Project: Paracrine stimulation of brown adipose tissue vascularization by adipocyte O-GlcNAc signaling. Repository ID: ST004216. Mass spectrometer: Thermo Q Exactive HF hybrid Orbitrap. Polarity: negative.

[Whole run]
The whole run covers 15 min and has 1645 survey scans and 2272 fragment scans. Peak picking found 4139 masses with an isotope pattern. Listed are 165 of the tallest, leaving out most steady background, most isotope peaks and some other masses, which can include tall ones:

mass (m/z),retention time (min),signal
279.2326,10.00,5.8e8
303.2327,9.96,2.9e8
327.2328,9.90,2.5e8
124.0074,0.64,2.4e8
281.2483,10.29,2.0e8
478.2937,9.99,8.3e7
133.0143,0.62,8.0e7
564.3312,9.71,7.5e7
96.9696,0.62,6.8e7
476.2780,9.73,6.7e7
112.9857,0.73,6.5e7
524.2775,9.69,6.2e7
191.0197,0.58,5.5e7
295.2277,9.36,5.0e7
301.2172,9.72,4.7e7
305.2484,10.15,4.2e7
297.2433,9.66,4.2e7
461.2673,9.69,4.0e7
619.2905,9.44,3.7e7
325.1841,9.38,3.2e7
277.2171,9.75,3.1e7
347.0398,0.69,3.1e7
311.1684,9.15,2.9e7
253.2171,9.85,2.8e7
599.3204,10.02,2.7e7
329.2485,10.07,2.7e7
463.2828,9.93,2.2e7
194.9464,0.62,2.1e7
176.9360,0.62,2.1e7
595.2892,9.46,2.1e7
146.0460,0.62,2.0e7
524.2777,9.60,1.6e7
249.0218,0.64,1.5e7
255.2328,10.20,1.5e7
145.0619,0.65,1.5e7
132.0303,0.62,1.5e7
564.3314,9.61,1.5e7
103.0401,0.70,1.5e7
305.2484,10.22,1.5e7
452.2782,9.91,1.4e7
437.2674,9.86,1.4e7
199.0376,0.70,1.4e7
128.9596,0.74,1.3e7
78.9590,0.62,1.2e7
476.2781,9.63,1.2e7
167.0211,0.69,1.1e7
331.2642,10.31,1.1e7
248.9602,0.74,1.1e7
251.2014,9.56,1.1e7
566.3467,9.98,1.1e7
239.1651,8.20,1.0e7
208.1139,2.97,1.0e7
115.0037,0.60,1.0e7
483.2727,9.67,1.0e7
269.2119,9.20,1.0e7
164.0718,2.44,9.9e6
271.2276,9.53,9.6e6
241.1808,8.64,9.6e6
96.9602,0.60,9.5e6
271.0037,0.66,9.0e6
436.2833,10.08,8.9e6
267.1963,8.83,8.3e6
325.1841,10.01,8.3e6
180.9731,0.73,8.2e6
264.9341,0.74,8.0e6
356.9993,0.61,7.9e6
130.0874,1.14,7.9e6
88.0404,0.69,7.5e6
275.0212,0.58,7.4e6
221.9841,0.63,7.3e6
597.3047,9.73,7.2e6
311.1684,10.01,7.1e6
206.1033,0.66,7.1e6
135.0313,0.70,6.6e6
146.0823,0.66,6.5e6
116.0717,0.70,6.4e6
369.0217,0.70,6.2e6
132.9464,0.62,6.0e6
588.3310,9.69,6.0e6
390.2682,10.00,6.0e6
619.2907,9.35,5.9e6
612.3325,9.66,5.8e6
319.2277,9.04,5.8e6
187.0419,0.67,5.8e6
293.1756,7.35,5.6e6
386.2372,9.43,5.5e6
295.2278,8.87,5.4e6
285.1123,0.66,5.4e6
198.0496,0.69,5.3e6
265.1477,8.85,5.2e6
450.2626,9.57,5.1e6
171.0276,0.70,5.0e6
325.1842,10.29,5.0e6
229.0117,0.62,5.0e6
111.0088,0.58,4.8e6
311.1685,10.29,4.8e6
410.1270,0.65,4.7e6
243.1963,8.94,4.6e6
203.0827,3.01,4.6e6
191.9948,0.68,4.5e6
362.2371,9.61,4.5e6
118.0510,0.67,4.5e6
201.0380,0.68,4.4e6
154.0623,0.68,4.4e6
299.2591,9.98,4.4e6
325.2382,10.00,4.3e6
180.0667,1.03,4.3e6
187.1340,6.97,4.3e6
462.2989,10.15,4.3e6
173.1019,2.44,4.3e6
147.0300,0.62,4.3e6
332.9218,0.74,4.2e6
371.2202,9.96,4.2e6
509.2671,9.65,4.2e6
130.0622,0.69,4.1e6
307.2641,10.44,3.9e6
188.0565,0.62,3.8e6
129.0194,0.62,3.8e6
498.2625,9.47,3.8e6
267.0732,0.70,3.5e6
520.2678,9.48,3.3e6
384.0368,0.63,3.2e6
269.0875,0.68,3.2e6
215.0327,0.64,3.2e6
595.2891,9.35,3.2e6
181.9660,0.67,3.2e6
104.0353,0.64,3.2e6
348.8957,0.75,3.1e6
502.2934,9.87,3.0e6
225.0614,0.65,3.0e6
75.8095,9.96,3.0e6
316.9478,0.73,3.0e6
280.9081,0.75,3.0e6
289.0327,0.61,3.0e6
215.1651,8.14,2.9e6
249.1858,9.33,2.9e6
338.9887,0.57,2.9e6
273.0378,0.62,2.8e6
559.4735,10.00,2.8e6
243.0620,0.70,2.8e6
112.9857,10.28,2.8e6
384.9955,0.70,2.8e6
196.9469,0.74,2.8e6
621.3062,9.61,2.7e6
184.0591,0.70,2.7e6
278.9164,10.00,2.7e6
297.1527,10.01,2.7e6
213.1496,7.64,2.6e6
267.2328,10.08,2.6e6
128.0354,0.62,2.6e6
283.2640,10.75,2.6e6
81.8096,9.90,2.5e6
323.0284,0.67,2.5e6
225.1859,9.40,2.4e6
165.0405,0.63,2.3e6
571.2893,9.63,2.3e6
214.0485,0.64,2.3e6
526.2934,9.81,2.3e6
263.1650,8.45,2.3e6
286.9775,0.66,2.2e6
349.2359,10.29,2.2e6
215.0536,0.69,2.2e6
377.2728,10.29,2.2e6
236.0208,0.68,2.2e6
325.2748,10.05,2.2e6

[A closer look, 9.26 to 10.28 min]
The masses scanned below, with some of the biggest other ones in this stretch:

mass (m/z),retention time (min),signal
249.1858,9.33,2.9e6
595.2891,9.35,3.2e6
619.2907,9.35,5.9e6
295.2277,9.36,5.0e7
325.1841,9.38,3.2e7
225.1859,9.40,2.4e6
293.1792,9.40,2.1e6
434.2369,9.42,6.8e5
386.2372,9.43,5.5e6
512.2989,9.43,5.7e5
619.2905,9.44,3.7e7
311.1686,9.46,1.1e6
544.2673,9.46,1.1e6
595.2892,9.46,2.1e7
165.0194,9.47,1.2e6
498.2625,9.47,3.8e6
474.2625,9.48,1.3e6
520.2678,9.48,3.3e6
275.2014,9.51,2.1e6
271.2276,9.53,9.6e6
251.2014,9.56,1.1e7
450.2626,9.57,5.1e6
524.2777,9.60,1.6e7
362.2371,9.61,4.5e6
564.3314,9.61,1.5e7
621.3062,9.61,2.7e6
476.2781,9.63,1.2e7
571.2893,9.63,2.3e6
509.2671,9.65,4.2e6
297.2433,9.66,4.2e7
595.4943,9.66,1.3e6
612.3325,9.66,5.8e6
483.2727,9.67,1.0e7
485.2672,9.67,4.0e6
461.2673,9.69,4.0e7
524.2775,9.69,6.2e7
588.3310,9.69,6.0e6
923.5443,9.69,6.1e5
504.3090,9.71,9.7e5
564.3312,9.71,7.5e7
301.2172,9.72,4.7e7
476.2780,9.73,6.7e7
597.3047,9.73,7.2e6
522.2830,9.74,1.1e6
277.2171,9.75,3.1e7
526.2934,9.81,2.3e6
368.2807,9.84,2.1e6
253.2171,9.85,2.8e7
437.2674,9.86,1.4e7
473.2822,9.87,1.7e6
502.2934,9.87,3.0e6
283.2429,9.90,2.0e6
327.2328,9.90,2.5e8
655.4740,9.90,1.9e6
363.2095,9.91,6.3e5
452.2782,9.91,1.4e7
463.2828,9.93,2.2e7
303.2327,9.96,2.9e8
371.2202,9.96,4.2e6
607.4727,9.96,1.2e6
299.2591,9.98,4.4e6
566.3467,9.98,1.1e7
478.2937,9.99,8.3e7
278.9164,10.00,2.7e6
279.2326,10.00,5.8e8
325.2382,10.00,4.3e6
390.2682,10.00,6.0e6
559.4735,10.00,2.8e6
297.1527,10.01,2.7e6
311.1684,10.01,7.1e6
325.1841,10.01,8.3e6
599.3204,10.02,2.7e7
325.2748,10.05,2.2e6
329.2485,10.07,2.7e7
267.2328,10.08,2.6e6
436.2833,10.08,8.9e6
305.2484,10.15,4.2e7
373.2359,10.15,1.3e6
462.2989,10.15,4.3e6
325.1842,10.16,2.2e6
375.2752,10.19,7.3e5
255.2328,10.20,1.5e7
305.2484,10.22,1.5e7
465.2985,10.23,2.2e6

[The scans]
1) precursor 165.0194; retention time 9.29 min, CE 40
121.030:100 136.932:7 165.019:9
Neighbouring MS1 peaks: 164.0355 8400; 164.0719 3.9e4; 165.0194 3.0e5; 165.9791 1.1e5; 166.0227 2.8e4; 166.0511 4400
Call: C8H5O4-; most likely C8H6O4 as [M-H]-. No structure assigned.
Assigned peaks: 121.030: C7H5O2- loss of CO2 | 165.019: precursor
Possible structures for C8H6O4 [M-H]- (probability): Terephthalic acid, O=C(O)c1ccc(C(=O)O)cc1: 0.34 | not listed: 0.66

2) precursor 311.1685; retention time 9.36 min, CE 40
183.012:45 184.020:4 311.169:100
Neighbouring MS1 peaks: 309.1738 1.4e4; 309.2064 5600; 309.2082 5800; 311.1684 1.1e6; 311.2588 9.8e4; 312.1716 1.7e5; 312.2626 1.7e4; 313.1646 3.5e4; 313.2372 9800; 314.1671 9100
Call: C17H27O3S-; most likely C17H28O3S as [M-H]-. No structure assigned.
Assigned peaks: 183.012: C8H7O3S- | 311.169: precursor
Possible structures for C17H28O3S [M-H]- (probability): 4-undecan-3-ylbenzenesulfonic acid, CCCCCCCCC(CC)c1ccc(S(=O)(=O)O)cc1: 0.13 | 4-undecan-6-ylbenzenesulfonic acid, CCCCCC(CCCCC)c1ccc(S(=O)(=O)O)cc1: 0.11 | C11-LAS, CCCCCCC(CCCC)c1ccc(S(=O)(=O)O)cc1: 0.07 | 4-undecan-2-ylbenzenesulfonic acid, CCCCCCCCCC(C)c1ccc(S(=O)(=O)O)cc1: 0.07 | not listed: 0.62

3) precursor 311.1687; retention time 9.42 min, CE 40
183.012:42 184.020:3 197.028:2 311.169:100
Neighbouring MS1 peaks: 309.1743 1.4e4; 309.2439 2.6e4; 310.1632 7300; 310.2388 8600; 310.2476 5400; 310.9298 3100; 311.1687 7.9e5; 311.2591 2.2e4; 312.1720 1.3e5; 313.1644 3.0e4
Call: C17H27O3S-; most likely C17H28O3S as [M-H]-. No structure assigned. Likely class: Benzene and substituted derivatives.
Assigned peaks: 183.012: C8H7O3S- | 197.028: C9H9O3S- | 311.169: precursor
Possible structures for C17H28O3S [M-H]- (probability): 4-undecan-3-ylbenzenesulfonic acid, CCCCCCCCC(CC)c1ccc(S(=O)(=O)O)cc1: 0.13 | 4-undecan-6-ylbenzenesulfonic acid, CCCCCC(CCCCC)c1ccc(S(=O)(=O)O)cc1: 0.11 | C11-LAS, CCCCCCC(CCCC)c1ccc(S(=O)(=O)O)cc1: 0.07 | 4-undecan-2-ylbenzenesulfonic acid, CCCCCCCCCC(C)c1ccc(S(=O)(=O)O)cc1: 0.07 | not listed: 0.62

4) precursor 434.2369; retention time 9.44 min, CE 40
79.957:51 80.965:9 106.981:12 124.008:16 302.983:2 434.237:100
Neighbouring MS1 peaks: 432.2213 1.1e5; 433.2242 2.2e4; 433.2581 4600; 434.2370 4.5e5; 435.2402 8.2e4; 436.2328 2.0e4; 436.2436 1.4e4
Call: Composition C24H36NO4S-; not identified further. Likely class: Fatty Acyls.
Assigned peaks: 80.965: HO3S- | 106.981: C2H3O3S- | 124.008: C2H6NO3S- | 434.237: precursor

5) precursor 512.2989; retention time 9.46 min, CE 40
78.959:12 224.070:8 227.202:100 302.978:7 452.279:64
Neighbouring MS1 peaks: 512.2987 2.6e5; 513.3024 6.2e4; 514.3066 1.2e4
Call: LPC 14:0, C22H46NO7P, [M+HCOO]-; lysophosphatidylcholine by its class-specific fragments.
Assigned peaks: 78.959: O3P- | 224.070: C7H15NO5P- | 227.202: C14H27O2- | 452.279: C21H43NO7P- loss of C2H4O2

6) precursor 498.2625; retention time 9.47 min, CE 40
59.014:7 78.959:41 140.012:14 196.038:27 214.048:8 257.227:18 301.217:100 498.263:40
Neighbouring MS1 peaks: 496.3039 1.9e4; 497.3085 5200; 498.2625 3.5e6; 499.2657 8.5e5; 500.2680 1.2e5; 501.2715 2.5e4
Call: LPE 20:5, C25H42NO7P, [M-H]-; lysophosphatidylethanolamine by its class-specific fragments.
Assigned peaks: 59.014: C2H3O2- | 78.959: O3P- | 140.012: C2H7NO4P- | 196.038: C5H11NO5P- | 214.048: C5H13NO6P- | 257.227: C19H29- | 301.217: C20H29O2- | 498.263: precursor

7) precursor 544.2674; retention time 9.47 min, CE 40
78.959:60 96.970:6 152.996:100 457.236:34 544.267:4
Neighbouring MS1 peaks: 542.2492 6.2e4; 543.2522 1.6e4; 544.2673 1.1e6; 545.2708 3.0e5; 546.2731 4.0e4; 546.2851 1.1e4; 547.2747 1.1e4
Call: Elutes with scan 6, and together they fit one molecule, C25H42NO7P, as [M-H]- there and [M+HCOO]- here. So this ion is probably C26H43NO9P-.
Assigned peaks: 78.959: O3P- | 96.970: H2O4P- | 152.996: C3H6O5P- | 457.236: C23H38O7P- loss of C3H5NO2 | 544.267: precursor

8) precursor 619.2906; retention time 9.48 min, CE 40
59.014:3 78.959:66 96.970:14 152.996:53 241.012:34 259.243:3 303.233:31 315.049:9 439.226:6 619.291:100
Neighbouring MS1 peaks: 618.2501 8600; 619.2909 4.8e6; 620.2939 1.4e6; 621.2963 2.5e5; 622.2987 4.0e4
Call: LPI 20:4, C29H49O12P, [M-H]-; lysophosphatidylinositol by its class-specific fragments.
Assigned peaks: 59.014: C2H3O2- | 78.959: O3P- | 96.970: H2O4P- | 152.996: C3H6O5P- | 241.012: C6H10O8P- | 259.243: C19H31- | 303.233: C20H31O2- | 315.049: C9H16O10P- | 439.226: C23H36O6P- | 619.291: precursor

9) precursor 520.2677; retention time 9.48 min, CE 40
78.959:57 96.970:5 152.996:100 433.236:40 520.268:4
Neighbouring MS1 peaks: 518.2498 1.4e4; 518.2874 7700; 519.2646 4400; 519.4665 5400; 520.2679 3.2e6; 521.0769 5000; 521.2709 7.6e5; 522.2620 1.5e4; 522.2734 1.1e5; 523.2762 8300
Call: Composition C24H43NO9P-; not identified further.
Assigned peaks: 78.959: O3P- | 96.970: H2O4P- | 152.996: C3H6O5P- | 433.236: C21H38O7P- loss of C3H5NO2 | 520.268: precursor

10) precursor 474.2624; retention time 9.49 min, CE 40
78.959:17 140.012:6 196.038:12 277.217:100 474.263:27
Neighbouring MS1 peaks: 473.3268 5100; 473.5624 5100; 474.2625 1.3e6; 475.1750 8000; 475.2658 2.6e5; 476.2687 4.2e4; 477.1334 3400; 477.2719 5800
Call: Level 3: LPE 18:3 | C23H42NO7P | [M-H]-.
Assigned peaks: 78.959: O3P- | 140.012: C2H7NO4P- | 196.038: C5H11NO5P- | 277.217: C18H29O2- | 474.263: precursor

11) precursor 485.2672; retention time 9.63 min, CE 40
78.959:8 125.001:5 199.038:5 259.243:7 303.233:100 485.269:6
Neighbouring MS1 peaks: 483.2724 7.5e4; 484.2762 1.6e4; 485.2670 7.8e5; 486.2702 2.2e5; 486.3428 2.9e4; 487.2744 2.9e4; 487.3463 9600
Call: C25H42O7P-; most likely C25H43O7P as [M-H]-. No structure assigned. Likely class: Glycerophospholipids.
Assigned peaks: 78.959: O3P- | 125.001: C2H6O4P- | 199.038: C5H12O6P- | 259.243: C19H31- | 303.233: C20H31O2- | 485.269: precursor
Possible structures for C25H43O7P [M-H]- (probability): CCCCCC=CCC=CCC=CCC=CCCCC(=O)OCC(O)COP(=O)(O)OCC (in silico): 0.10 | CCCCCC=CCC=CCC=CCC=CCCCC(=O)OC(CO)COP(=O)(O)OCC (in silico): 0.07 | not listed: 0.83

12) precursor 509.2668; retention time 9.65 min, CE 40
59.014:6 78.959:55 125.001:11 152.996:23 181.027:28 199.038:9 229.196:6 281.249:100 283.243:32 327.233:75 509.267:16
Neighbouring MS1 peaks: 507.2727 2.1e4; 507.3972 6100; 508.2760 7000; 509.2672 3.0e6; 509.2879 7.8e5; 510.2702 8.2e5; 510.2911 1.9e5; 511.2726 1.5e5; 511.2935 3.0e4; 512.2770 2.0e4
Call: Ion formula probably C27H42O7P-.
Assigned peaks: 59.014: C2H3O2- | 78.959: O3P- | 125.001: C2H6O4P- | 152.996: C3H6O5P- | 181.027: C5H10O5P- | 199.038: C5H12O6P- | 229.196: C17H25- | 281.249: C18H33O2- | 283.243: C21H31- | 327.233: C22H31O2- | 509.267: precursor

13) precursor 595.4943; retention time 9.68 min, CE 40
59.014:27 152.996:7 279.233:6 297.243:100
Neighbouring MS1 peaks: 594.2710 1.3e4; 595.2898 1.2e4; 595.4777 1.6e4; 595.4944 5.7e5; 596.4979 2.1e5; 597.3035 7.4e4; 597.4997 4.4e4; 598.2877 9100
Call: Composition C36H67O6-; not identified further.
Assigned peaks: 59.014: C2H3O2- | 279.233: C18H31O2- | 297.243: C18H33O3-

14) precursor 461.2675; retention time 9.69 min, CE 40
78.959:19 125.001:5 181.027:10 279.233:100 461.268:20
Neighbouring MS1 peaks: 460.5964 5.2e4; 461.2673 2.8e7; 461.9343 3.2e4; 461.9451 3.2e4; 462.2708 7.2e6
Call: Composition C23H42O7P-; not identified further.
Assigned peaks: 78.959: O3P- | 125.001: C2H6O4P- | 181.027: C5H10O5P- | 279.233: C18H31O2- | 461.268: precursor

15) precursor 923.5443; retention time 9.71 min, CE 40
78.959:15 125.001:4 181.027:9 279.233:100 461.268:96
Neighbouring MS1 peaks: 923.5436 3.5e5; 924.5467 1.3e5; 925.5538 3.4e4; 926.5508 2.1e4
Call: Composition C46H85O14P2-; not identified further. Likely class: Glycerophospholipids. Another ion of the same compound would help confirm this.
Assigned peaks: 78.959: O3P- | 125.001: C2H6O4P- | 181.027: C5H10O5P- | 279.233: C18H31O2-

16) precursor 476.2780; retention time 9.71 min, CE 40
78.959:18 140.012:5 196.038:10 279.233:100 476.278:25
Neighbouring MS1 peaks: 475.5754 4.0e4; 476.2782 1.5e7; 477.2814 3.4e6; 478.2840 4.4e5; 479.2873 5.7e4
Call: Level 3: LPE 18:2 | C23H44NO7P | [M-H]-.
Assigned peaks: 78.959: O3P- | 140.012: C2H7NO4P- | 196.038: C5H11NO5P- | 279.233: C18H31O2- | 476.278: precursor

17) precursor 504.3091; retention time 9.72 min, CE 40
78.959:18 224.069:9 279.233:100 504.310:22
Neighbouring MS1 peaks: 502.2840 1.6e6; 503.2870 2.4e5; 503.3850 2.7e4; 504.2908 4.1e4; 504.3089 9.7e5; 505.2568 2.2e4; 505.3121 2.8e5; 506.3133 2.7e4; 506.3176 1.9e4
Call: Composition C25H47NO7P-; not identified further. Likely class: Glycerophospholipids.
Assigned peaks: 78.959: O3P- | 224.069: C7H15NO5P- | 279.233: C18H31O2- | 504.310: precursor

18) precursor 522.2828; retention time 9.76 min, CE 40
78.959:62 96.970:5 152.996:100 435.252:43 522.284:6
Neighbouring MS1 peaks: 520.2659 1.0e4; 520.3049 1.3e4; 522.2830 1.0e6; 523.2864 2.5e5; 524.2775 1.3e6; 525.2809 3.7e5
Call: Appears at about the same time as scan 16, and the two masses fit one molecule, C23H44NO7P, as [M-H]- there and [M+HCOO]- here. From this scan alone: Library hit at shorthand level: LPS 18:1 | C24H46NO9P | [M-H]-.
Assigned peaks: 78.959: O3P- | 96.970: H2O4P- | 152.996: C3H6O5P- | 435.252: C21H40O7P- loss of C3H5NO2 | 522.284: precursor

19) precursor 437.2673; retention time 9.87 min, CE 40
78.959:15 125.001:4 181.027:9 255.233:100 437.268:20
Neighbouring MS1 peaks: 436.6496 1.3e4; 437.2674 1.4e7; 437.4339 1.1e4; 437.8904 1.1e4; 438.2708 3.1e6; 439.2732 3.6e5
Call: C21H42O7P-; most likely C21H43O7P as [M-H]-. No structure assigned.
Assigned peaks: 78.959: O3P- | 125.001: C2H6O4P- | 181.027: C5H10O5P- | 255.233: C16H31O2- | 437.268: precursor
Possible structures for C21H43O7P [M-H]- (probability): CCCCCCCCCCCCCCCC(=O)OCC(O)COP(=O)(O)OCC: 0.50 | CCCCCCCCCCCCCCCC(=O)OCC(O)COP(=O)(OC)OC: 0.10 | CCCCCCCCCCCCCCCC(=O)OC(CO)COP(=O)(O)OCC (in silico): 0.04 | not listed: 0.36

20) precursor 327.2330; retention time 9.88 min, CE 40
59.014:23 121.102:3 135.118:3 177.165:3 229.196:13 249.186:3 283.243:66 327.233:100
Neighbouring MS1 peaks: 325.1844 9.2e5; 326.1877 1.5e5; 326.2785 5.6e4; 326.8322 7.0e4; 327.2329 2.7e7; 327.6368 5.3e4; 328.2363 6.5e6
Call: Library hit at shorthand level: FA 22:6 | C22H32O2 | [M-H]-.
Assigned peaks: 59.014: C2H3O2- | 121.102: C9H13- | 135.118: C10H15- | 177.165: C13H21- | 229.196: C17H25- loss of C5H6O2 | 249.186: C16H25O2- loss of C6H6 | 283.243: C21H31- loss of CO2 | 327.233: precursor

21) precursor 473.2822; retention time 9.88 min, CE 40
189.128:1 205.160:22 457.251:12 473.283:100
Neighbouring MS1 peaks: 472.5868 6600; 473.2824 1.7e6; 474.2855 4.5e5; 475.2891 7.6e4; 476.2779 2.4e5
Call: C28H42O4P-; most likely C28H43O4P as [M-H]-. No structure assigned.
Assigned peaks: 189.128: C13H17O- | 205.160: C14H21O- | 457.251: C27H38O4P- loss of CH4 | 473.283: precursor
Possible structures for C28H43O4P [M-H]- (probability): bis(2,4-ditert-butylphenyl) hydrogen phosphate, CC(C)(C)c1ccc(OP(=O)(O)Oc2ccc(C(C)(C)C)cc2C(C)(C)C)c(C(C)(C)C)c1: 0.44 | bis(3,5-ditert-butyl-4-hydroxyphenyl)phosphinic acid, CC(C)(C)c1cc(P(=O)(O)c2cc(C(C)(C)C)c(O)c(C(C)(C)C)c2)cc(C(C)(C)C)c1O: 0.11 | bis(3,5-ditert-butylphenyl) hydrogen phosphate, CC(C)(C)c1cc(OP(=O)(O)Oc2cc(C(C)(C)C)cc(C(C)(C)C)c2)cc(C(C)(C)C)c1: 0.04 | not listed: 0.41

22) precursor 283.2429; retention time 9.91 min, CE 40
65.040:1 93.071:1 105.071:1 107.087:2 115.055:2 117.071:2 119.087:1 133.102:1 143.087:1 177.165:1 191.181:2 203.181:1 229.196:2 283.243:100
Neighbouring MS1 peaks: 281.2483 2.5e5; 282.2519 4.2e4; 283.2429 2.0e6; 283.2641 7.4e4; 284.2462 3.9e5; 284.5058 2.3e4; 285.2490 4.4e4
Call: Appears at about the same time as scan 20, which has this ion among its fragments, so it may be a piece broken off in the ion source. Going by this scan only: Composition C21H31-; not identified further.
Assigned peaks: 65.040: C5H5- | 93.071: C7H9- | 105.071: C8H9- | 107.087: C8H11- | 115.055: C9H7- | 117.071: C9H9- | 119.087: C9H11- | 133.102: C10H13- | 143.087: C11H11- | 177.165: C13H21- | 191.181: C14H23- loss of C7H8 | 203.181: C15H23- loss of C6H8 | 229.196: C17H25- loss of C4H6 | 283.243: precursor

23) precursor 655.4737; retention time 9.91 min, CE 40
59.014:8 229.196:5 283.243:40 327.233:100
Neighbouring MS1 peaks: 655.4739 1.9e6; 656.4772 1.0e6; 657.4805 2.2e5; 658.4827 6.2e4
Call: Appears at about the same time as scan 20, and the two masses fit one molecule, C22H32O2, as [M-H]- there and [2M-H]- here. That would make the ion C44H63O4-.
Assigned peaks: 59.014: C2H3O2- | 229.196: C17H25- | 283.243: C21H31- | 327.233: C22H31O2-

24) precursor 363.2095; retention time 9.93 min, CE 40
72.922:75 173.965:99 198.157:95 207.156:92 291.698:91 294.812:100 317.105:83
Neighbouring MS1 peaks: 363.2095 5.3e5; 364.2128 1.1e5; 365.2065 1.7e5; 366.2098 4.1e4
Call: Comes out with scan 20, and the two masses fit one molecule, C22H32O2, as [M-H]- there and [M+Cl]- here. So this ion is probably C22H32ClO2-.

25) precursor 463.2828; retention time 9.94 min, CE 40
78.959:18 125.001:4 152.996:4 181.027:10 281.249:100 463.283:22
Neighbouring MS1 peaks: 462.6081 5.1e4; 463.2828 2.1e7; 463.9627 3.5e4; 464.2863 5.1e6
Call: C23H44O7P-; most likely C23H45O7P as [M-H]-. No structure assigned.
Assigned peaks: 78.959: O3P- | 125.001: C2H6O4P- | 152.996: C3H6O5P- | 181.027: C5H10O5P- | 281.249: C18H33O2- | 463.283: precursor
Possible structures for C23H45O7P [M-H]- (probability): CCCCCCCCC=CCCCCCCCC(=O)OCC(O)COP(=O)(O)OCC: 0.49 | CCCCCCCCC=CCCCCCCCC(=O)OC(CO)COP(=O)(O)OCC (in silico): 0.05 | not listed: 0.46

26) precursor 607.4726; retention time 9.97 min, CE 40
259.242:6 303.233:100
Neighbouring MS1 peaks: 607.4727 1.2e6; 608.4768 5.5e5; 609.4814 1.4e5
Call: Composition C40H63O4-; not identified further. Another ion of the same compound would help confirm this.
Assigned peaks: 259.242: C19H31- | 303.233: C20H31O2-

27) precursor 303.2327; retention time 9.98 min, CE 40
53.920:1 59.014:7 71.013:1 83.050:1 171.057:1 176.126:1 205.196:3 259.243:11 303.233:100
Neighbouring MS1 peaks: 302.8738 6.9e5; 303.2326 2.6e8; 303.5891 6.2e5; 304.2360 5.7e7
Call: C20H31O2-; most likely C20H32O2 as [M-H]-. No structure assigned.
Assigned peaks: 59.014: C2H3O2- | 71.013: C3H3O2- | 83.050: C5H7O- | 205.196: C15H25- loss of C5H6O2 | 259.243: C19H31- loss of CO2 | 303.233: precursor

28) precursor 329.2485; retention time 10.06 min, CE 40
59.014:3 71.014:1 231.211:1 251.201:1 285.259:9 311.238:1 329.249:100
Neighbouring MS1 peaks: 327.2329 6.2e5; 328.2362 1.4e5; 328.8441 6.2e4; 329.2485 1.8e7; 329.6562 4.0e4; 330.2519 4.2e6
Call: Composition C22H33O2-; not identified further.
Assigned peaks: 59.014: C2H3O2- | 71.014: C3H3O2- | 231.211: C17H27- loss of C5H6O2 | 251.201: C16H27O2- loss of C6H6 | 285.259: C21H33- loss of CO2 | 311.238: C22H31O- loss of H2O | 329.249: precursor

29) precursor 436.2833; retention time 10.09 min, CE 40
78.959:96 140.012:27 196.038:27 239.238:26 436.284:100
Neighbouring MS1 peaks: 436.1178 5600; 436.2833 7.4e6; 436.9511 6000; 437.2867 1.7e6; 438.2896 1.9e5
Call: Composition C21H43NO6P-; not identified further.
Assigned peaks: 78.959: O3P- | 140.012: C2H7NO4P- | 196.038: C5H11NO5P- | 239.238: C16H31O- | 436.284: precursor

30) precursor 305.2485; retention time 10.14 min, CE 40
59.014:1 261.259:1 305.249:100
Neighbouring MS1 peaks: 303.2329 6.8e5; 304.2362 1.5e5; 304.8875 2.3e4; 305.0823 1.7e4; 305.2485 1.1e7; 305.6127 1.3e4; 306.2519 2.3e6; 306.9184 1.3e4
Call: A weak lead: FA 20:3, C20H34O2, [M-H]-.
Assigned peaks: 59.014: C2H3O2- | 261.259: C19H33- loss of CO2 | 305.249: precursor

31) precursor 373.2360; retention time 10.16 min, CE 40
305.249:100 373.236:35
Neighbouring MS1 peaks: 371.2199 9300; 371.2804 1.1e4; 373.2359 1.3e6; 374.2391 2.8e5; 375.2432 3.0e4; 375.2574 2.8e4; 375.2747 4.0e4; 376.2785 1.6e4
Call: Appears at about the same time as scan 30, and the two masses fit one molecule, C20H34O2, as [M-H]- there and [M-H+HCOONa]- here. So this ion is probably C21H34NaO4-.
Assigned peaks: 305.249: C20H33O2- loss of CHNaO2 | 373.236: precursor

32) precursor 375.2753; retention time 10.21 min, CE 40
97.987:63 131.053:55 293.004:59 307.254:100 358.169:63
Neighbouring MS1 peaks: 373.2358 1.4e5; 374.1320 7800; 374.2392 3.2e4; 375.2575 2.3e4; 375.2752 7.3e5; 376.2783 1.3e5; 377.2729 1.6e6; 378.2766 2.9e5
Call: Ion formula probably C20H39O6-. Much of the strong signal is not assigned to this ion.

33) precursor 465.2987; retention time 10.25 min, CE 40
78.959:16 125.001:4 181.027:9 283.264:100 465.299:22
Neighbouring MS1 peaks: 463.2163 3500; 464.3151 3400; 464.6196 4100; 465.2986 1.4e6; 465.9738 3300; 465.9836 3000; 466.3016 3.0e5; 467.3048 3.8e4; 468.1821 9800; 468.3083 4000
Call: C23H46O7P-; most likely C23H47O7P as [M-H]-. No structure assigned.
Assigned peaks: 78.959: O3P- | 125.001: C2H6O4P- | 181.027: C5H10O5P- | 283.264: C18H35O2- | 465.299: precursor
Possible structures for C23H47O7P [M-H]- (probability): CCCCCCCCCCCCCCCCCC(=O)OCC(O)COP(=O)(O)OCC (in silico): 0.17 | not listed: 0.83

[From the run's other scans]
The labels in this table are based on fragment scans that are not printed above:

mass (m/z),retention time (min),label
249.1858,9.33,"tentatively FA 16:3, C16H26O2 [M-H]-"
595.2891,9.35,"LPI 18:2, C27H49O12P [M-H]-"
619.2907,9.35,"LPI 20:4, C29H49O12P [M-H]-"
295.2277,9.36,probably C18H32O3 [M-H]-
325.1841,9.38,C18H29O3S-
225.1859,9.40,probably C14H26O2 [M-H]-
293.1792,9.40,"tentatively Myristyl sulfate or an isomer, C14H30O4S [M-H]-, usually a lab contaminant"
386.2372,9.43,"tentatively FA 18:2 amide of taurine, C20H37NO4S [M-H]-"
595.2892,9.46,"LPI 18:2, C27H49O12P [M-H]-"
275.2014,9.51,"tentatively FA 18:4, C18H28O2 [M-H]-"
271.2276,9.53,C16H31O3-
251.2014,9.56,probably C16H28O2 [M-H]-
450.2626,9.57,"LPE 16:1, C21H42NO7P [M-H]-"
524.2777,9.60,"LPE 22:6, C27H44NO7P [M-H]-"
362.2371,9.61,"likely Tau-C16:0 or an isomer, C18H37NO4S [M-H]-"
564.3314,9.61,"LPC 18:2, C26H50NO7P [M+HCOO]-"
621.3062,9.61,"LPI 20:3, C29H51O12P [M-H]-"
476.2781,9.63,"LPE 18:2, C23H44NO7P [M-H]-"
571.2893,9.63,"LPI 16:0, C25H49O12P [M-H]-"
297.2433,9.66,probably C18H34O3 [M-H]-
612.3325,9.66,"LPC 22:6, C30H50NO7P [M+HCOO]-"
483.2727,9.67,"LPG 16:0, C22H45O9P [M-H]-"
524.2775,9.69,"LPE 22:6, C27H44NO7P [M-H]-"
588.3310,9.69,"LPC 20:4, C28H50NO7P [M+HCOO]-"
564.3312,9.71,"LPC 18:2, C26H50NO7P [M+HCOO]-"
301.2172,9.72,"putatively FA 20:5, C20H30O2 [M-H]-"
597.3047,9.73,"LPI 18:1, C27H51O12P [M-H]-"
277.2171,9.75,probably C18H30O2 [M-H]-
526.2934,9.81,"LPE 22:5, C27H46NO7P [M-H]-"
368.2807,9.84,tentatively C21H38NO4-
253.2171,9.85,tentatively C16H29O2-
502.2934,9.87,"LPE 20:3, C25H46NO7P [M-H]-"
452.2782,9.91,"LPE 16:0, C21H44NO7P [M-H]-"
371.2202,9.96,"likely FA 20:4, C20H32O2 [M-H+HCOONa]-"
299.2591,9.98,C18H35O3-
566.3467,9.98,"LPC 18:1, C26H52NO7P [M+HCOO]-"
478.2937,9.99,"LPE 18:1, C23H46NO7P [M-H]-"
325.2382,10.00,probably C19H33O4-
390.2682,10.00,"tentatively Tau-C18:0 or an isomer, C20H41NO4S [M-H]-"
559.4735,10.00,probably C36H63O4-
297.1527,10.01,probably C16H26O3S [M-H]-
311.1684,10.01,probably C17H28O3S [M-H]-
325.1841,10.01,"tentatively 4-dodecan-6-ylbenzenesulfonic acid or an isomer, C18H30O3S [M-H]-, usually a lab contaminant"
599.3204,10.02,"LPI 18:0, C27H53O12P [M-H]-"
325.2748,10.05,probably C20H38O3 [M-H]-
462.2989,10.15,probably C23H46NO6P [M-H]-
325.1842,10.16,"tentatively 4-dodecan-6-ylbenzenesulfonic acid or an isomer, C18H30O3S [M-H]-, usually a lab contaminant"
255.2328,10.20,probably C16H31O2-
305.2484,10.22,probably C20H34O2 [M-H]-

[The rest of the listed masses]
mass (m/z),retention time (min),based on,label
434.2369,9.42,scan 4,C24H36NO4S-
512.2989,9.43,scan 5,"LPC 14:0, C22H46NO7P [M+HCOO]-"
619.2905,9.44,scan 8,"LPI 20:4, C29H49O12P [M-H]-"
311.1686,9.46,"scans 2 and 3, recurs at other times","probably C17H28O3S [M-H]- (perhaps background, or a peak's tail)"
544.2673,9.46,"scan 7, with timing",probably [M+HCOO]- of the molecule that gives 498.2625 (LPE 20:5)
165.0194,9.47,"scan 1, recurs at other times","probably C8H6O4 [M-H]- (perhaps background, or a peak's tail)"
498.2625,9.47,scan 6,"LPE 20:5, C25H42NO7P [M-H]-"
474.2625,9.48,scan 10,"LPE 18:3, C23H42NO7P [M-H]-"
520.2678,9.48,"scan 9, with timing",probably [M+HCOO]- of the molecule that gives 474.2625 (LPE 18:3)
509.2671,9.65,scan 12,tentatively C27H42O7P-
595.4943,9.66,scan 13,C36H67O6-
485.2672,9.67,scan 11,probably C25H43O7P [M-H]-
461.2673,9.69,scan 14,C23H42O7P-
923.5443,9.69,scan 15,probably C46H85O14P2-
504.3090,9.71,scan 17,C25H47NO7P-
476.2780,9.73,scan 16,"LPE 18:2, C23H44NO7P [M-H]-"
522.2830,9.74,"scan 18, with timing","putatively LPS 18:1, C24H46NO9P [M-H]-, though it may just be [M+HCOO]- of the molecule that gives 476.2780 (LPE 18:2)"
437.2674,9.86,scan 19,probably C21H43O7P [M-H]-
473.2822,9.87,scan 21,probably C28H43O4P [M-H]-
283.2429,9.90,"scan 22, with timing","C21H31-, probably an in-source fragment of the molecule that gives 327.2328 (putatively FA 22:6)"
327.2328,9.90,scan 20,"putatively FA 22:6, C22H32O2 [M-H]-"
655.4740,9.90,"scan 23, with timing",probably [2M-H]- of the molecule that gives 327.2328 (putatively FA 22:6)
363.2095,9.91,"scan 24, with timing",probably [M+Cl]- of the molecule that gives 327.2328 (putatively FA 22:6)
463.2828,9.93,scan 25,probably C23H45O7P [M-H]-
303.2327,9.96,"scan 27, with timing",probably [M-H]- of the molecule that gives 371.2202 (likely FA 20:4)
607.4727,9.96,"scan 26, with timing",probably [2M-H]- of the molecule that gives 371.2202 (likely FA 20:4)
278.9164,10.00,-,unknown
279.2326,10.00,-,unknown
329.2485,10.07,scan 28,C22H33O2-
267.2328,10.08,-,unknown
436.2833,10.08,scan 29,C21H43NO6P-
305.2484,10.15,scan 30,"tentatively FA 20:3, C20H34O2 [M-H]-"
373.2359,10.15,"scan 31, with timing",probably [M-H+HCOONa]- of the molecule that gives 305.2484 (tentatively FA 20:3)
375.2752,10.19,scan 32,tentatively C20H39O6- (the spectrum may be mixed)
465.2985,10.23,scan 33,probably C23H47O7P [M-H]-

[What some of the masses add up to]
- At 9.47 min, 2 masses probably come from one molecule, LPE 20:5 (C25H42NO7P): 498.2625 [M-H]- and 544.2673 [M+HCOO]-.
- At 9.48 min, 2 masses probably come from one molecule, LPE 18:3 (C23H42NO7P): 474.2625 [M-H]- and 520.2678 [M+HCOO]-.
- At 9.90 min, 4 masses probably come from one molecule, putatively FA 22:6 (C22H32O2): 327.2328 [M-H]-, 363.2095 [M+Cl]-, 655.4740 [2M-H]- and 283.2429 fragment.
- At 9.96 min, 3 masses probably come from one molecule, likely FA 20:4 (C20H32O2): 371.2202 [M-H+HCOONa]-, 303.2327 [M-H]- and 607.4727 [2M-H]-.
- At 10.15 min, 2 masses probably come from one molecule, tentatively FA 20:3 (C20H34O2): 305.2484 [M-H]- and 373.2359 [M-H+HCOONa]-.